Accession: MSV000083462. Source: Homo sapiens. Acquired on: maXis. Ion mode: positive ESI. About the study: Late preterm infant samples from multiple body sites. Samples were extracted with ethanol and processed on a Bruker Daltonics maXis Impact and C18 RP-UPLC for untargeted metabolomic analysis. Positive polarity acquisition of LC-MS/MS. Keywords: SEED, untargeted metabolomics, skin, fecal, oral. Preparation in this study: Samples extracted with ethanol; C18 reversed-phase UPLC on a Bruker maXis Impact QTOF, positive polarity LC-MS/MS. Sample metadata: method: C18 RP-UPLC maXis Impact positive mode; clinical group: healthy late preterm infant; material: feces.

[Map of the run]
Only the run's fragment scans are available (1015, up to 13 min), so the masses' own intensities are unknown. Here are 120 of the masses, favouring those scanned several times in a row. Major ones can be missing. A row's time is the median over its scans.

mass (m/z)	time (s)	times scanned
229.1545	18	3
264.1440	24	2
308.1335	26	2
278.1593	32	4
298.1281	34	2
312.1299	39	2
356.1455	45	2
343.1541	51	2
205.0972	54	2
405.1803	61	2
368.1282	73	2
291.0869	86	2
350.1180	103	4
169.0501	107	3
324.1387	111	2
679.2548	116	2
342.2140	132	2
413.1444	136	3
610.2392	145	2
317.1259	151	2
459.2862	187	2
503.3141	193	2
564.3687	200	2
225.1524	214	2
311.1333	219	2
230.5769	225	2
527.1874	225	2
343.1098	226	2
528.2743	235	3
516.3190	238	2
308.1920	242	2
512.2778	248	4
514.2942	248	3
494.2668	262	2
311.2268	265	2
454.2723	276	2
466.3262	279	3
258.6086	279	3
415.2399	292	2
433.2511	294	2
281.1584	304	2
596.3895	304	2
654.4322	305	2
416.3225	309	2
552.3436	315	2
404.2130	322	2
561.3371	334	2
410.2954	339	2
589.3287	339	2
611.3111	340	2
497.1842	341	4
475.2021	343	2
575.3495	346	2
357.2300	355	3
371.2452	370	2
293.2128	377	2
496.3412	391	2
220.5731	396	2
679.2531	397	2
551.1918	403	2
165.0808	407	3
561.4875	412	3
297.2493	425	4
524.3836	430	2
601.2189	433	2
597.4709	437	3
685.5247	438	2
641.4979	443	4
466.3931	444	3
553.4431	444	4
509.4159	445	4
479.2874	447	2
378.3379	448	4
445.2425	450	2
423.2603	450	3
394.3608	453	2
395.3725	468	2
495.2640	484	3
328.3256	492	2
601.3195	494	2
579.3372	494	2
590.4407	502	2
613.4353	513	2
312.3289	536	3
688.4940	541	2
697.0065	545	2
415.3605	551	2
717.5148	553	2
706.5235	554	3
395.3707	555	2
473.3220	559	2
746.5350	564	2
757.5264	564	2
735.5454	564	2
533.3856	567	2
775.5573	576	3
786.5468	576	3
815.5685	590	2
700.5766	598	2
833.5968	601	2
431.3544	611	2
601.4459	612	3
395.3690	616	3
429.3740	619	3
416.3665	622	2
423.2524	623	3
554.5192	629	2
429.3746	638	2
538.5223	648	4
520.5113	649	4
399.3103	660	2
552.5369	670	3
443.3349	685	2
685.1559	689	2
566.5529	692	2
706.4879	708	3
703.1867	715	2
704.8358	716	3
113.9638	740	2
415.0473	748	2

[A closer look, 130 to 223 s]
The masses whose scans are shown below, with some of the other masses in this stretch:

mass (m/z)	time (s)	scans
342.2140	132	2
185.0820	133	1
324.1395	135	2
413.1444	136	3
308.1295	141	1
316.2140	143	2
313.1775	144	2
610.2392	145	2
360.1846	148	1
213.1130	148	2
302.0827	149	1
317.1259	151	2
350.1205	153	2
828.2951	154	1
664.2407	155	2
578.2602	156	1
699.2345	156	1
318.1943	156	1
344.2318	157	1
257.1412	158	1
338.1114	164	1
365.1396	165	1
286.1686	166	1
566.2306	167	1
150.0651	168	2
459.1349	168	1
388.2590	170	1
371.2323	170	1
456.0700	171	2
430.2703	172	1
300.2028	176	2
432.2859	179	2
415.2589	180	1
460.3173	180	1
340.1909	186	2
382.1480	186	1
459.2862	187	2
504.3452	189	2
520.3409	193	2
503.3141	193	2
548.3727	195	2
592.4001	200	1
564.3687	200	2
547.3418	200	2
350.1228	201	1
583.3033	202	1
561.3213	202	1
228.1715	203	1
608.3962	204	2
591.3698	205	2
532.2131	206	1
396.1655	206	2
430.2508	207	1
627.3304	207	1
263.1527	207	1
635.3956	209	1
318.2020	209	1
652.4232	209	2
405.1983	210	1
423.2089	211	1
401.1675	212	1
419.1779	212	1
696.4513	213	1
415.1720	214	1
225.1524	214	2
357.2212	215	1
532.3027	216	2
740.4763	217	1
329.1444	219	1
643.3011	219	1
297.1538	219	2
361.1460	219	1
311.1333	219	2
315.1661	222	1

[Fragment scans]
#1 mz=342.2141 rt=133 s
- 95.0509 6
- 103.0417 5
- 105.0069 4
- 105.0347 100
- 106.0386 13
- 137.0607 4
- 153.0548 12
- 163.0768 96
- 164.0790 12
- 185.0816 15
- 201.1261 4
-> Not annotated.

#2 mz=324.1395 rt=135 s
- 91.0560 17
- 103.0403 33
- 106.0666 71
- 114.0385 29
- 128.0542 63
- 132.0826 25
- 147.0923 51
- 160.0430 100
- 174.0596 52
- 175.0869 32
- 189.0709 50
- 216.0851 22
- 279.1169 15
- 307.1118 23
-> [M+H]+ of C15H21N3O3S, probably CC1(C)SC(CNC(=O)C(N)c2ccccc2)NC1C(=O)O. (p = 0.77).
Peaks: 91.0560 C7H7+ benzyl/tropylium | 103.0403 C4H7O3+ | 106.0666 C7H8N+ | 114.0385 C5H8NS+ | 128.0542 C6H10NS+ loss of C9H12N2O3 | 132.0826 C9H10N+ loss of C6H12N2O3S | 147.0923 C9H11N2+ loss of C6H11NO3S | 160.0430 C6H10NO2S+ loss of C9H12N2O | 174.0596 C7H12NO2S+ loss of C8H10N2O | 175.0869 C10H11N2O+ loss of C5H11NO2S | 189.0709 C7H13N2O2S+ loss of C8H9NO | 216.0851 C13H14NS+ loss of C2H8N2O3 | 279.1169 C14H19N2O2S+ loss of CH3NO | 307.1118 C15H19N2O3S+ loss of NH3
Candidates for C15H21N3O3S [M+H]+, with the chance of each: CC1(C)SC(CNC(=O)C(N)c2ccccc2)NC1C(=O)O 77% | none of these 23%

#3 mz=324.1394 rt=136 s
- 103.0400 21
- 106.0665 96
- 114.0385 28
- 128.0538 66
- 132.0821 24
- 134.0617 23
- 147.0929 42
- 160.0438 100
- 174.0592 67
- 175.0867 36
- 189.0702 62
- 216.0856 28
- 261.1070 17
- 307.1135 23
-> [M+H]+ of C15H21N3O3S, probably CC1(C)SC(CNC(=O)C(N)c2ccccc2)NC1C(=O)O. (p = 0.77).
Peaks: 103.0400 C4H7O3+ | 106.0665 C7H8N+ | 114.0385 C5H8NS+ | 128.0538 C6H10NS+ loss of C9H12N2O3 | 132.0821 C9H10N+ loss of C6H12N2O3S | 134.0617 C8H8NO+ loss of C7H14N2O2S | 147.0929 C9H11N2+ loss of C6H11NO3S | 160.0438 C6H10NO2S+ loss of C9H12N2O | 174.0592 C7H12NO2S+ loss of C8H10N2O | 175.0867 C10H11N2O+ loss of C5H11NO2S | 189.0702 C7H13N2O2S+ loss of C8H9NO | 216.0856 C13H14NS+ loss of C2H8N2O3 | 261.1070 C14H17N2OS+ loss of CH5NO2 | 307.1135 C15H19N2O3S+ loss of NH3
Candidates for C15H21N3O3S [M+H]+, with the chance of each: CC1(C)SC(CNC(=O)C(N)c2ccccc2)NC1C(=O)O 77% | none of these 23%

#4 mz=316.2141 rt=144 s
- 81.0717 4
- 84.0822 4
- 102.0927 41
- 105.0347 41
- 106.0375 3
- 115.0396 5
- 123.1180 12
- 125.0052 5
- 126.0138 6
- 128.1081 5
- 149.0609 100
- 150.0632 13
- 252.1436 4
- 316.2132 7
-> C16H30NO5+; most likely C16H29NO5 as [M+H]+. No structure assigned. This scan alone may not settle the call. (p = 0.83).
Peaks: 81.0717 C6H9+ | 102.0927 C5H12NO+ | 105.0347 C7H5O+ | 115.0396 C5H7O3+ | 123.1180 C9H15+ loss of C7H15NO5 | 128.1081 C7H14NO+ loss of C9H16O4 | 149.0609 C9H9O2+ | 316.2132 C16H30NO5+ precursor
Candidates for C16H29NO5 [M+H]+, with the chance of each: COC(=O)CCC(=O)OCCN1C(C)(C)CC(O)CC1(C)C 9% | CC1(C)CC(OC(=O)CCCC(=O)O)CC(C)(C)N1CCO (in silico) 3% | none of these 88%

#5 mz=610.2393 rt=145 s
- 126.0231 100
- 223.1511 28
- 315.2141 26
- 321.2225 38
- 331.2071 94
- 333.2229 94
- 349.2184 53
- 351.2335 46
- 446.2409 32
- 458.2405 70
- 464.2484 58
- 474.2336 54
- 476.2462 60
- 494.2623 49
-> C26H44NO11S2+; most likely C26H43NO11S2 as [M+H]+. No structure assigned. Another ion of the same compound would help confirm this. (p = 0.72).
Peaks: 126.0231 C2H8NO3S+

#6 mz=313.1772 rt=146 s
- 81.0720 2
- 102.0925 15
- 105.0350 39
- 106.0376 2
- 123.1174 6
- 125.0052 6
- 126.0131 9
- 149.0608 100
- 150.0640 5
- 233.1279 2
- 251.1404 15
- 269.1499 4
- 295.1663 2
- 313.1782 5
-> Tentative formulas, best first: C15H25N2O5+, score 0.60. If right, neutral C15H24N2O5, [M+H]+. Under C15H25N2O5+: fragment formulas: 251.1404 C13H19N2O3+, 149.0608 C9H9O2+, 123.1174 C9H15+, 105.0350 C7H5O+, 102.0925 C5H12NO+.

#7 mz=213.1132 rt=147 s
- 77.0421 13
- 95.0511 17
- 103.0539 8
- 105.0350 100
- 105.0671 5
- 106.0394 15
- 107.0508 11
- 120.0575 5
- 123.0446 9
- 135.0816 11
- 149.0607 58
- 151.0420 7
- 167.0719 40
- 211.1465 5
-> C11H17O4+; most likely C11H16O4 as [M+H]+. No structure assigned. This scan alone may not settle the call. (p = 0.80).
Peaks: 95.0511 C6H7O+ loss of C5H10O3 | 103.0539 C8H7+ | 105.0350 C7H5O+ | 107.0508 C7H7O+ loss of C4H10O3 | 123.0446 C7H7O2+ loss of C4H10O2 | 135.0816 C9H11O+ loss of C2H6O3 | 149.0607 C9H9O2+ | 167.0719 C9H11O3+ loss of C2H6O
Candidates for C11H16O4 [M+H]+, with the chance of each: 4-(3-hydroxypropyl)-2,6-dimethoxyphenol, COc1cc(CCCO)cc(OC)c1O 10% | 2-[2-hydroxyethoxy(phenyl)methoxy]ethanol, OCCOC(OCCO)c1ccccc1 3% | none of these 87%

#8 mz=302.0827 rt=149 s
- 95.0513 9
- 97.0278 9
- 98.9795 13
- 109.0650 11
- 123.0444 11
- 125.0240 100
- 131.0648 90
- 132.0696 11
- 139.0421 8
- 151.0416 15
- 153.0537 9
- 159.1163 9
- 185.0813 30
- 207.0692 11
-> [M+H]+ of C11H15N3O5S; best candidate, uncertain: CNC(=C[N+](=O)[O-])NCCSCc1ccc(C(=O)O)o1. This scan alone may not settle the call. (p = 0.62).
Peaks: 95.0513 C6H7O+ | 97.0278 C5H5O2+ | 109.0650 C7H9O+ loss of C4H7N3O4S | 123.0444 C7H7O2+ loss of C4H9N3O3S | 125.0240 C6H5O3+ loss of C5H11N3O2S | 131.0648 C5H11N2S+ loss of C6H5NO5 | 139.0421 C4H11O3S+ loss of C7H5N3O2 | 185.0813 C9H13O4+ loss of C2H3N3OS | 207.0692 C8H15O4S+ loss of C3HN3O
Candidates for C11H15N3O5S [M+H]+, with the chance of each: CNC(=C[N+](=O)[O-])NCCSCc1ccc(C(=O)O)o1 62% | none of these 38%

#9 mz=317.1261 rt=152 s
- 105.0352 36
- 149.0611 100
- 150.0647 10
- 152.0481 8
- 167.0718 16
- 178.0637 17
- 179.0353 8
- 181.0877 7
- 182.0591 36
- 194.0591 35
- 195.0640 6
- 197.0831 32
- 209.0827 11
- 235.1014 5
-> C14H21O8+; most likely C14H20O8 as [M+H]+. No structure assigned. This scan alone may not settle the call. (p = 0.76).
Peaks: 105.0352 C7H5O+ | 149.0611 C9H9O2+ loss of C5H12O6 | 167.0718 C9H11O3+ loss of C5H10O5 | 181.0877 C10H13O3+ loss of C4H8O5 | 197.0831 C10H13O4+ loss of C4H8O4 | 209.0827 C11H13O4+ loss of C3H8O4

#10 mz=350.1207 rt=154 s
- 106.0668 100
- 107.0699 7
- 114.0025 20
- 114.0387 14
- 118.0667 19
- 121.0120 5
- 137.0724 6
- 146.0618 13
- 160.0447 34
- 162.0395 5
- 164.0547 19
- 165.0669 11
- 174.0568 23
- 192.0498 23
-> Likely Ampicillin, CC1(C)SC2C(NC(=O)C(N)c3ccccc3)C(=O)N2C1C(=O)O or a close isomer (C16H19N3O4S, [M+H]+). (p = 0.86). Likely class: Lactams. This scan alone may not settle the call.
Peaks: 106.0668 C7H8N+ | 114.0025 C4H4NOS+ | 114.0387 C5H8NS+ | 118.0667 C8H8N+ | 121.0120 C7H5S+ | 137.0724 C7H9N2O+ | 146.0618 C9H8NO+ | 160.0447 C6H10NO2S+ loss of C10H10N2O2 | 162.0395 C9H8NS+ loss of C7H12N2O4 | 164.0547 C9H10NS+ loss of C7H10N2O4 | 165.0669 C8H9N2O2+ loss of C8H11NO2S | 174.0568 C10H8NO2+ loss of C6H12N2O2S | 192.0498 C10H10NOS+ loss of C6H10N2O3

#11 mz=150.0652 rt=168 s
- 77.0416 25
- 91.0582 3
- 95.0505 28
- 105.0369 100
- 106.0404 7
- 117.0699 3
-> C7H8N3O+; most likely C7H7N3O as [M+H]+. No structure assigned. Some main peaks are unassigned, so the spectrum may be mixed.

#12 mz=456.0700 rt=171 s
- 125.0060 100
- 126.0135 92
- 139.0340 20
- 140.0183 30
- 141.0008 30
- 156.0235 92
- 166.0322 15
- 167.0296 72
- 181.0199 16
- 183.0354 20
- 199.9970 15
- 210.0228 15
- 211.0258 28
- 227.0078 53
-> C16H18N5O7S2+; most likely C16H17N5O7S2 as [M+H]+. No structure assigned. (p = 0.83). Likely class: Lactams. This scan alone may not settle the call.
Peaks: 125.0060 C6H5OS+ | 126.0135 C4H4N3S+ | 141.0008 C6H5O2S+ | 156.0235 C5H6N3OS+ | 166.0322 C8H8NOS+ | 210.0228 C9H8NO3S+

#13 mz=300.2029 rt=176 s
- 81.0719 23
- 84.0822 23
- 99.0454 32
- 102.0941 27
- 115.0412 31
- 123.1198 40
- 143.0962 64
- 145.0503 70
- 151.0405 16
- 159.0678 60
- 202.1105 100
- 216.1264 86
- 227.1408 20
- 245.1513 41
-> Small ions: 84.0822 C5H10N+, 81.0719 C6H9+.

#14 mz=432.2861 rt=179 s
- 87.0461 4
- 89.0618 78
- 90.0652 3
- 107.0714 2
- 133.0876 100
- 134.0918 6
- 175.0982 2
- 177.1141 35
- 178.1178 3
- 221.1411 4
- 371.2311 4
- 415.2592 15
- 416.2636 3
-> [M+NH4]+ of C18H38O10, probably Nonaethylene glycol, OCCOCCOCCOCCOCCOCCOCCOCCOCCO. (p = 0.88).
Peaks: 87.0461 C4H7O2+ | 89.0618 C4H9O2+ | 133.0876 C6H13O3+ | 177.1141 C8H17O4+ | 221.1411 C10H21O5+ | 415.2592 C18H39O10+ loss of NH3
Candidates for C18H38O10 [M+NH4]+, with the chance of each: Nonaethylene glycol, OCCOCCOCCOCCOCCOCCOCCOCCOCCO 88% | none of these 12%

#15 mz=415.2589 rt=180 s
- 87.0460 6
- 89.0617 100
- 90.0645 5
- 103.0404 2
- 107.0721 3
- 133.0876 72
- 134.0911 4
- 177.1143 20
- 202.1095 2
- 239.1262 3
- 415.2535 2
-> Comes out with scan 14, and the two masses fit one molecule, C18H38O10, as [M+NH4]+ there and [M+H]+ here. Best structure, with high confidence: Nonaethylene glycol, OCCOCCOCCOCCOCCOCCOCCOCCOCCO (C18H38O10, [M+H]+). (p = 0.96). Likely class: Organooxygen compounds.
Peaks: 87.0460 C4H7O2+ | 89.0617 C4H9O2+ | 133.0876 C6H13O3+ | 177.1143 C8H17O4+ | 415.2535 C18H39O10+ precursor
Candidates for C18H38O10 [M+H]+, with the chance of each: Nonaethylene glycol, OCCOCCOCCOCCOCCOCCOCCOCCOCCO 96% | none of these 4%

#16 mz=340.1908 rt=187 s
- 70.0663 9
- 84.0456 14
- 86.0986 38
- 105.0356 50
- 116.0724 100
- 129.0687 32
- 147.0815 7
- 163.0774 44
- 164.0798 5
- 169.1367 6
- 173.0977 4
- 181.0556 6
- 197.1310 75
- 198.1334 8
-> C16H26N3O5+; most likely C16H25N3O5 as [M+H]+. No structure assigned. (p = 0.76).
Peaks: 70.0663 C4H8N+ | 84.0456 C4H6NO+ | 86.0986 C5H12N+ | 105.0356 C7H5O+ | 116.0724 C5H10NO2+ | 129.0687 C10H9+ | 147.0815 C10H11O+ loss of C6H15N3O4 | 163.0774 C10H11O2+ loss of C6H15N3O3
Candidates for C16H25N3O5 [M+H]+, with the chance of each: CCC(C)C(NC(=O)C1CCC(=O)N1)C(=O)N1CCCC1C(=O)O 33% | CC(C)CC(NC(=O)C1CCC(=O)N1)C(=O)N1CCCC1C(=O)O 9% | none of these 58%

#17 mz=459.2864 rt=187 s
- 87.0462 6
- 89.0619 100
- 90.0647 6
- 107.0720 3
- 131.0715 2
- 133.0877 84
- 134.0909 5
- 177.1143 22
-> Best structure, with high confidence: decaethylene glycol, OCCOCCOCCOCCOCCOCCOCCOCCOCCOCCO (C20H42O11, [M+H]+). (p = 0.91).
Peaks: 87.0462 C4H7O2+ | 89.0619 C4H9O2+ | 133.0877 C6H13O3+ | 177.1143 C8H17O4+
Candidates for C20H42O11 [M+H]+, with the chance of each: decaethylene glycol, OCCOCCOCCOCCOCCOCCOCCOCCOCCOCCO 91% | none of these 9%

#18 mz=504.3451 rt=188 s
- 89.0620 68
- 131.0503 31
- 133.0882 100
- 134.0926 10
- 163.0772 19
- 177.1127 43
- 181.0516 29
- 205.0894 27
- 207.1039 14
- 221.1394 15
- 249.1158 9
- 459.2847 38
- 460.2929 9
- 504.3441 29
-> C22H50NO11+; most likely C22H46O11 as [M+NH4]+. No structure assigned. This scan alone may not settle the call. (p = 0.72).
Peaks: 89.0620 C4H9O2+ | 131.0503 C9H7O+ | 133.0882 C6H13O3+ | 163.0772 C10H11O2+ | 177.1127 C8H17O4+ | 181.0516 C9H9O4+ | 207.1039 C12H15O3+ | 221.1394 C10H21O5+ | 459.2847 C20H43O11+ loss of C2H7N | 504.3441 C22H50NO11+ precursor
Candidates for C22H46O11 [M+NH4]+, with the chance of each: CCOCCOCCOCCOCCOCCOCCOCCOCCOCCOCCO 45% | none of these 55%

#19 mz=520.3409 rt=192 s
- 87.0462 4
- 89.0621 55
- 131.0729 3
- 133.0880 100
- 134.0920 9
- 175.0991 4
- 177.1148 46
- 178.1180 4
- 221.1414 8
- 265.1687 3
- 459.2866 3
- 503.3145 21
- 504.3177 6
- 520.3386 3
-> Composition C22H50NO12+; not identified further. (p = 0.97). Likely class: Organooxygen compounds.
Peaks: 133.0880 C6H13O3+ | 520.3386 C22H50NO12+ precursor

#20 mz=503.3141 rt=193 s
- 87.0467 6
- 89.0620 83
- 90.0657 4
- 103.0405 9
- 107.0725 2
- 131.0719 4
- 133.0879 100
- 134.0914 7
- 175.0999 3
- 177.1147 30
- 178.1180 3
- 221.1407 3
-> Best structure, with high confidence: undecaethylene glycol, OCCOCCOCCOCCOCCOCCOCCOCCOCCOCCOCCO (C22H46O12, [M+H]+). (p = 0.96). Likely class: Organooxygen compounds.
Peaks: 103.0405 C4H7O3+ | 133.0879 C6H13O3+ | 177.1147 C8H17O4+
Candidates for C22H46O12 [M+H]+, with the chance of each: undecaethylene glycol, OCCOCCOCCOCCOCCOCCOCCOCCOCCOCCOCCO 96% | none of these 4%

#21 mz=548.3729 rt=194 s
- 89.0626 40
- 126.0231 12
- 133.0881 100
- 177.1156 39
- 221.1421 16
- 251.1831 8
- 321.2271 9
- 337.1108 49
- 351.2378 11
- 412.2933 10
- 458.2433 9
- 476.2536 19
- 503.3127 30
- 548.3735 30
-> Best ion formula, uncertain: C24H54NO12+. This scan alone may not settle the call. (p = 0.82).
Peaks: 133.0881 C6H13O3+ | 251.1831 C19H23+ | 412.2933 C19H42NO8+ loss of C5H12O4 | 503.3127 C22H47O12+ loss of C2H7N

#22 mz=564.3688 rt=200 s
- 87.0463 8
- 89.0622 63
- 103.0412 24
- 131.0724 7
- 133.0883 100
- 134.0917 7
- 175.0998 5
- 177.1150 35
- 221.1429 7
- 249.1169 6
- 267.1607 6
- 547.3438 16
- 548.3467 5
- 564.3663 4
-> Precursor loses NH3 to 547.3438. Small ions: 87.0463 C4H7O2+.

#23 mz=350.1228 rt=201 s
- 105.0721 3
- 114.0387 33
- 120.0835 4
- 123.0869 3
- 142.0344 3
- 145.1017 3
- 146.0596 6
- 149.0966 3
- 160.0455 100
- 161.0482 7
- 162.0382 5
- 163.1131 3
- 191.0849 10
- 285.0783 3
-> C16H20N3O4S+; most likely C16H19N3O4S as [M+H]+. No structure assigned. Some main peaks are unassigned, so the spectrum may be mixed.

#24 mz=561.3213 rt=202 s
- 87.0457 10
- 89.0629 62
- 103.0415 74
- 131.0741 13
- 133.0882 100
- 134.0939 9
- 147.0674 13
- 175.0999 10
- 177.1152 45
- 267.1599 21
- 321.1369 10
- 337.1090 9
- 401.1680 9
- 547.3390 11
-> Small ions: 87.0457 C4H7O2+.

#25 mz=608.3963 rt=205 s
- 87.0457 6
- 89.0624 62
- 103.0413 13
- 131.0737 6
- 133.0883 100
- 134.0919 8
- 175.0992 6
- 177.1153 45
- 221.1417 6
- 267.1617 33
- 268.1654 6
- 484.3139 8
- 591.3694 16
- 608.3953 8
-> Precursor loses NH3 to 591.3694. Small ions: 87.0457 C4H7O2+.

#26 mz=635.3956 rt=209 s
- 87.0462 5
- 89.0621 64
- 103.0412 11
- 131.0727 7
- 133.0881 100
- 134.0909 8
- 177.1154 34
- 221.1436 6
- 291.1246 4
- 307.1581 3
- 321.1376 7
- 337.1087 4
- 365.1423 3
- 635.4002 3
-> [M+H]+ of C28H58O15, probably HO-PEG14-OH, OCCOCCOCCOCCOCCOCCOCCOCCOCCOCCOCCOCCOCCOCCO. (p = 0.78). Likely class: Organooxygen compounds.
Peaks: 87.0462 C4H7O2+ | 103.0412 C4H7O3+ | 131.0727 C6H11O3+ | 133.0881 C6H13O3+ | 291.1246 C16H19O5+ | 321.1376 C17H21O6+
Candidates for C28H58O15 [M+H]+, with the chance of each: HO-PEG14-OH, OCCOCCOCCOCCOCCOCCOCCOCCOCCOCCOCCOCCOCCOCCO 78% | none of these 22%

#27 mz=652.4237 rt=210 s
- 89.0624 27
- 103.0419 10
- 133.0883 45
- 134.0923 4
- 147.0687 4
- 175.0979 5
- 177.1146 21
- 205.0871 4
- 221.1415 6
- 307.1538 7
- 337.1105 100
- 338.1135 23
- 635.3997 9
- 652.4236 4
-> Appears at about the same time as scan 26, and the two masses fit one molecule, C28H58O15, as [M+H]+ there and [M+NH4]+ here. From this scan alone: Best ion formula, uncertain: C32H62NO12+. The call may need more than this one scan.

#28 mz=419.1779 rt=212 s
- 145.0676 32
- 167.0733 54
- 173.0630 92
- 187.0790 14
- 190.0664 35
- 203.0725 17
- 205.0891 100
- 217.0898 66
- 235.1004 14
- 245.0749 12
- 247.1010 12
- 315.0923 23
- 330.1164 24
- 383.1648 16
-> Tentative formulas, best first: C20H27N4O4S+, score 0.08.

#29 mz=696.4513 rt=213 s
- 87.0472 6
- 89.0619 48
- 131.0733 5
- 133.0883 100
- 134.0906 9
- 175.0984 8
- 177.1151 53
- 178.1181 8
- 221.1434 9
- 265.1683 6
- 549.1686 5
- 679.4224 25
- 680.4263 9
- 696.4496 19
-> Precursor loses NH3 to 679.4224. Small ions: 89.0619 C4H9O2+.

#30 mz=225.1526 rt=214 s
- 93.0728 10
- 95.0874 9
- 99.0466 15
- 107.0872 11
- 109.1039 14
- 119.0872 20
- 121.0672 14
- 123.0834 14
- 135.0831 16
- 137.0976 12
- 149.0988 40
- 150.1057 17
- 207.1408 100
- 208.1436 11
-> Precursor loses H2O to 207.1408. Small ions: 107.0872 C8H11+, 95.0874 C7H11+.

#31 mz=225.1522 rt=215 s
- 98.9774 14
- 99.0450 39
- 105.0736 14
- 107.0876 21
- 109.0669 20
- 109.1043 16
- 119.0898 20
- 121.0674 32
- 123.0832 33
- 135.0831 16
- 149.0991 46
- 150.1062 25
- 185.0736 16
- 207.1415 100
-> Composition C13H21O3+; not identified further. This scan alone may not settle the call. Some main peaks are unassigned, so the spectrum may be mixed.

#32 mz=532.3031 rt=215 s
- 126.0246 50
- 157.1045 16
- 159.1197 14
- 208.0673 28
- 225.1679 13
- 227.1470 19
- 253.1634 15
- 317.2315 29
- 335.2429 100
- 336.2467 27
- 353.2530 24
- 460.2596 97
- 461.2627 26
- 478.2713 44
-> Best ion formula, uncertain: C26H46NO8S+.

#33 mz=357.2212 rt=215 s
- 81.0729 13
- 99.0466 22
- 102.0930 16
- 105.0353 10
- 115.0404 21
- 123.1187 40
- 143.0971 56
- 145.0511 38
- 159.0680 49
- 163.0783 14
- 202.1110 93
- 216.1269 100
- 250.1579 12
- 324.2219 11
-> Small ions: 123.1187 C9H15+.

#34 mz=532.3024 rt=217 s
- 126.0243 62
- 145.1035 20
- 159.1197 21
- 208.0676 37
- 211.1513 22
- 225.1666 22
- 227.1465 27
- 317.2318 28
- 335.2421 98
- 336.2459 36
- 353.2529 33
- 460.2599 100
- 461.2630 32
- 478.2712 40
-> C26H46NO8S+; most likely C26H45NO8S as [M+H]+. No structure assigned. (p = 0.94). Likely class: Steroids and steroid derivatives.
Peaks: 126.0243 C2H8NO3S+ | 159.1197 C9H19S+
Candidates for C26H45NO8S [M+H]+, with the chance of each: CC(CCC(=O)NCCS(=O)(=O)O)C1CCC2(O)C3C(O)CC4CC(O)CC(O)C4(C)C3CCC12C 4% | CC(CCC(=O)NCCS(=O)(=O)O)C1CCC2C3C(O)C(O)C4CC(O)CCC4(C)C3CC(O)C12C (in silico) 3% | CC(CCC(=O)NCCS(=O)(=O)O)C1CCC2C3C(O)CC4CC(O)CC(O)C4(C)C3CC(O)C12C (in silico) 3% | none of these 90%

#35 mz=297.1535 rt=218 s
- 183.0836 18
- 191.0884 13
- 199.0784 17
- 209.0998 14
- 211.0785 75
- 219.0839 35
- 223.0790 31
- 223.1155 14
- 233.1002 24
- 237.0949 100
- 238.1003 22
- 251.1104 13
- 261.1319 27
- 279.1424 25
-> Likely metal adduct ion. (p = 0.77)

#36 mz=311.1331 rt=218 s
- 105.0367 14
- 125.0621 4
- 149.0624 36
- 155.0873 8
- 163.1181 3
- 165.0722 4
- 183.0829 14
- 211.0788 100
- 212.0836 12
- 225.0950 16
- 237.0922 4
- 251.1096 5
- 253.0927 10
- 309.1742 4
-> Tentative formulas, best first: C16H23O4S+, score 0.30.

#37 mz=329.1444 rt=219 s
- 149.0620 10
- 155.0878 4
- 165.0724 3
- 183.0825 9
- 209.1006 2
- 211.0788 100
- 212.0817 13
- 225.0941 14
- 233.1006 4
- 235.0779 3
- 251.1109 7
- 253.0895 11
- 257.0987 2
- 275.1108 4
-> Tentative formulas, best first: C16H25O5S+, score 0.22.

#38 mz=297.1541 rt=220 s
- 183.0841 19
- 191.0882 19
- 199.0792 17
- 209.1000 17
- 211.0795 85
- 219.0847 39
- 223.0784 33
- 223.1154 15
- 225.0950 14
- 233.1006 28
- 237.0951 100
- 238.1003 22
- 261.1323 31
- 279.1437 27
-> Likely metal adduct ion. (p = 0.77)

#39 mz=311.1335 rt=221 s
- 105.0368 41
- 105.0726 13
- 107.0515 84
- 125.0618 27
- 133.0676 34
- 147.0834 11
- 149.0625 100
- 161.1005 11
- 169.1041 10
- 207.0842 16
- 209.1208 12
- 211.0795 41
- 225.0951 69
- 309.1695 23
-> Small ions: 125.0618 C7H9O2+. Tentative formulas, best first: C16H23O4S+, score 0.30.

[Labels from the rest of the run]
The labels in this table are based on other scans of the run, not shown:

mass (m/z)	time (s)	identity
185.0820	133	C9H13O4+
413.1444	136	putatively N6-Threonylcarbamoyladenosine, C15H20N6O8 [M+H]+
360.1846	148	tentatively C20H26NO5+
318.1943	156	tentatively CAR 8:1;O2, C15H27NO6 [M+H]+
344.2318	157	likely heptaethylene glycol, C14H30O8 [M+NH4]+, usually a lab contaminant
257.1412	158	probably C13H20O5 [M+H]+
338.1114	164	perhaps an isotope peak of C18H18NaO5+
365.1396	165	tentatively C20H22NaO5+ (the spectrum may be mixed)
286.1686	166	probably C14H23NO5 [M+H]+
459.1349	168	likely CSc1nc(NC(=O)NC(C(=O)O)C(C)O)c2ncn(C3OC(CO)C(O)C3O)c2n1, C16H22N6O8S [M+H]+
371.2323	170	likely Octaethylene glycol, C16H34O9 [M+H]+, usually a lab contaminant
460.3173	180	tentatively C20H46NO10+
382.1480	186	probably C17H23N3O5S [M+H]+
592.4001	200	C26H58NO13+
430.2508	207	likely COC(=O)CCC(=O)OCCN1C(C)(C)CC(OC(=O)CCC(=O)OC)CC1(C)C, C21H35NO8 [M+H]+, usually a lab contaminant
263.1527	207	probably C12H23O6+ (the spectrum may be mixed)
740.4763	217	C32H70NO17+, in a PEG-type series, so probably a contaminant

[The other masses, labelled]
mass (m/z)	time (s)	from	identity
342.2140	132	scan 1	no label
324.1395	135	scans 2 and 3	likely CC1(C)SC(CNC(=O)C(N)c2ccccc2)NC1C(=O)O, C15H21N3O3S [M+H]+
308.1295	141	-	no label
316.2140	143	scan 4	probably C16H29NO5 [M+H]+
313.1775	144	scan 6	no label
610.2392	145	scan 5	probably C26H43NO11S2 [M+H]+
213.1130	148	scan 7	probably C11H16O4 [M+H]+
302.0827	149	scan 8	tentatively CNC(=C[N+](=O)[O-])NCCSCc1ccc(C(=O)O)o1, C11H15N3O5S [M+H]+
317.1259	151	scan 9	probably C14H20O8 [M+H]+
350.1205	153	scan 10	likely Ampicillin or an isomer, C16H19N3O4S [M+H]+
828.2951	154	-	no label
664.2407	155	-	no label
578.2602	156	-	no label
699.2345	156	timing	probably [2M+H]+ of the molecule that gives 350.1205 (likely Ampicillin or an isomer)
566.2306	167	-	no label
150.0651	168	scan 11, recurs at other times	probably C7H7N3O [M+H]+ (the spectrum may be mixed) (perhaps background, or a peak's tail)
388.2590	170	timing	probably [M+NH4]+ of the molecule that gives 371.2323 (likely Octaethylene glycol), usually a lab contaminant
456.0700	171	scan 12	probably C16H17N5O7S2 [M+H]+
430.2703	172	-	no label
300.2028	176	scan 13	no label
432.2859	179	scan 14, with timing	probably [M+NH4]+ of the molecule that gives 415.2589 (Nonaethylene glycol), usually a lab contaminant
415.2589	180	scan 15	Nonaethylene glycol, C18H38O10 [M+H]+, usually a lab contaminant
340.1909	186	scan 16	probably C16H25N3O5 [M+H]+
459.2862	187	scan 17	decaethylene glycol, C20H42O11 [M+H]+, usually a lab contaminant
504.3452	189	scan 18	probably C22H46O11 [M+NH4]+
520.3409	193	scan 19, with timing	probably [M+NH4]+ of the molecule that gives 503.3141 (undecaethylene glycol), usually a lab contaminant
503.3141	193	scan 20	undecaethylene glycol, C22H46O12 [M+H]+, usually a lab contaminant
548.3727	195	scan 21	tentatively C24H54NO12+
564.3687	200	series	likely a PEG-type polymer or detergent, one of a series 44.026 Da apart in neutral mass
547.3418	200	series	likely a PEG-type polymer or detergent, one of a series 44.026 Da apart in neutral mass
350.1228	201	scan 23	probably C16H19N3O4S [M+H]+ (the spectrum may be mixed)
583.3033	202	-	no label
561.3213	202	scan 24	no label
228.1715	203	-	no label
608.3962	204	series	likely a PEG-type polymer or detergent, one of a series 44.026 Da apart in neutral mass
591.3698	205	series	likely a PEG-type polymer or detergent, one of a series 44.026 Da apart in neutral mass
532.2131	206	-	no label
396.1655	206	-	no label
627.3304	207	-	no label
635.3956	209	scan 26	likely HO-PEG14-OH, C28H58O15 [M+H]+, usually a lab contaminant
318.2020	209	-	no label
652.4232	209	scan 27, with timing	tentatively C32H62NO12+, though it may just be [M+NH4]+ of the molecule that gives 635.3956 (likely HO-PEG14-OH), usually a lab contaminant
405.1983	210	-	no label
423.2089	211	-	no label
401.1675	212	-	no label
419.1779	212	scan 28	no label
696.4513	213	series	likely a PEG-type polymer or detergent, one of a series 44.026 Da apart in neutral mass
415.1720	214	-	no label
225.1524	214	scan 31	probably C13H21O3+ (the spectrum may be mixed)
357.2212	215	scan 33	no label
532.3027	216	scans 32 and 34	probably C26H45NO8S [M+H]+
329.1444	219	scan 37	no label
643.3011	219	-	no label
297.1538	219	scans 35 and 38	probably a metal adduct ion
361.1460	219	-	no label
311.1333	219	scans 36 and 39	no label
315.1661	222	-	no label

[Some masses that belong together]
- At 153 s, 2 masses probably come from one molecule, likely Ampicillin or an isomer (C16H19N3O4S): 350.1205 [M+H]+ and 699.2345 [2M+H]+.
- At 170 s, 2 masses probably come from one molecule, likely Octaethylene glycol (C16H34O9), usually a lab contaminant: 371.2323 [M+H]+ and 388.2590 [M+NH4]+.
- At 180 s, 2 masses probably come from one molecule, Nonaethylene glycol (C18H38O10), usually a lab contaminant: 415.2589 [M+H]+ and 432.2859 [M+NH4]+.
- At 193 s, 2 masses probably come from one molecule, undecaethylene glycol (C22H46O12), usually a lab contaminant: 503.3141 [M+H]+ and 520.3409 [M+NH4]+.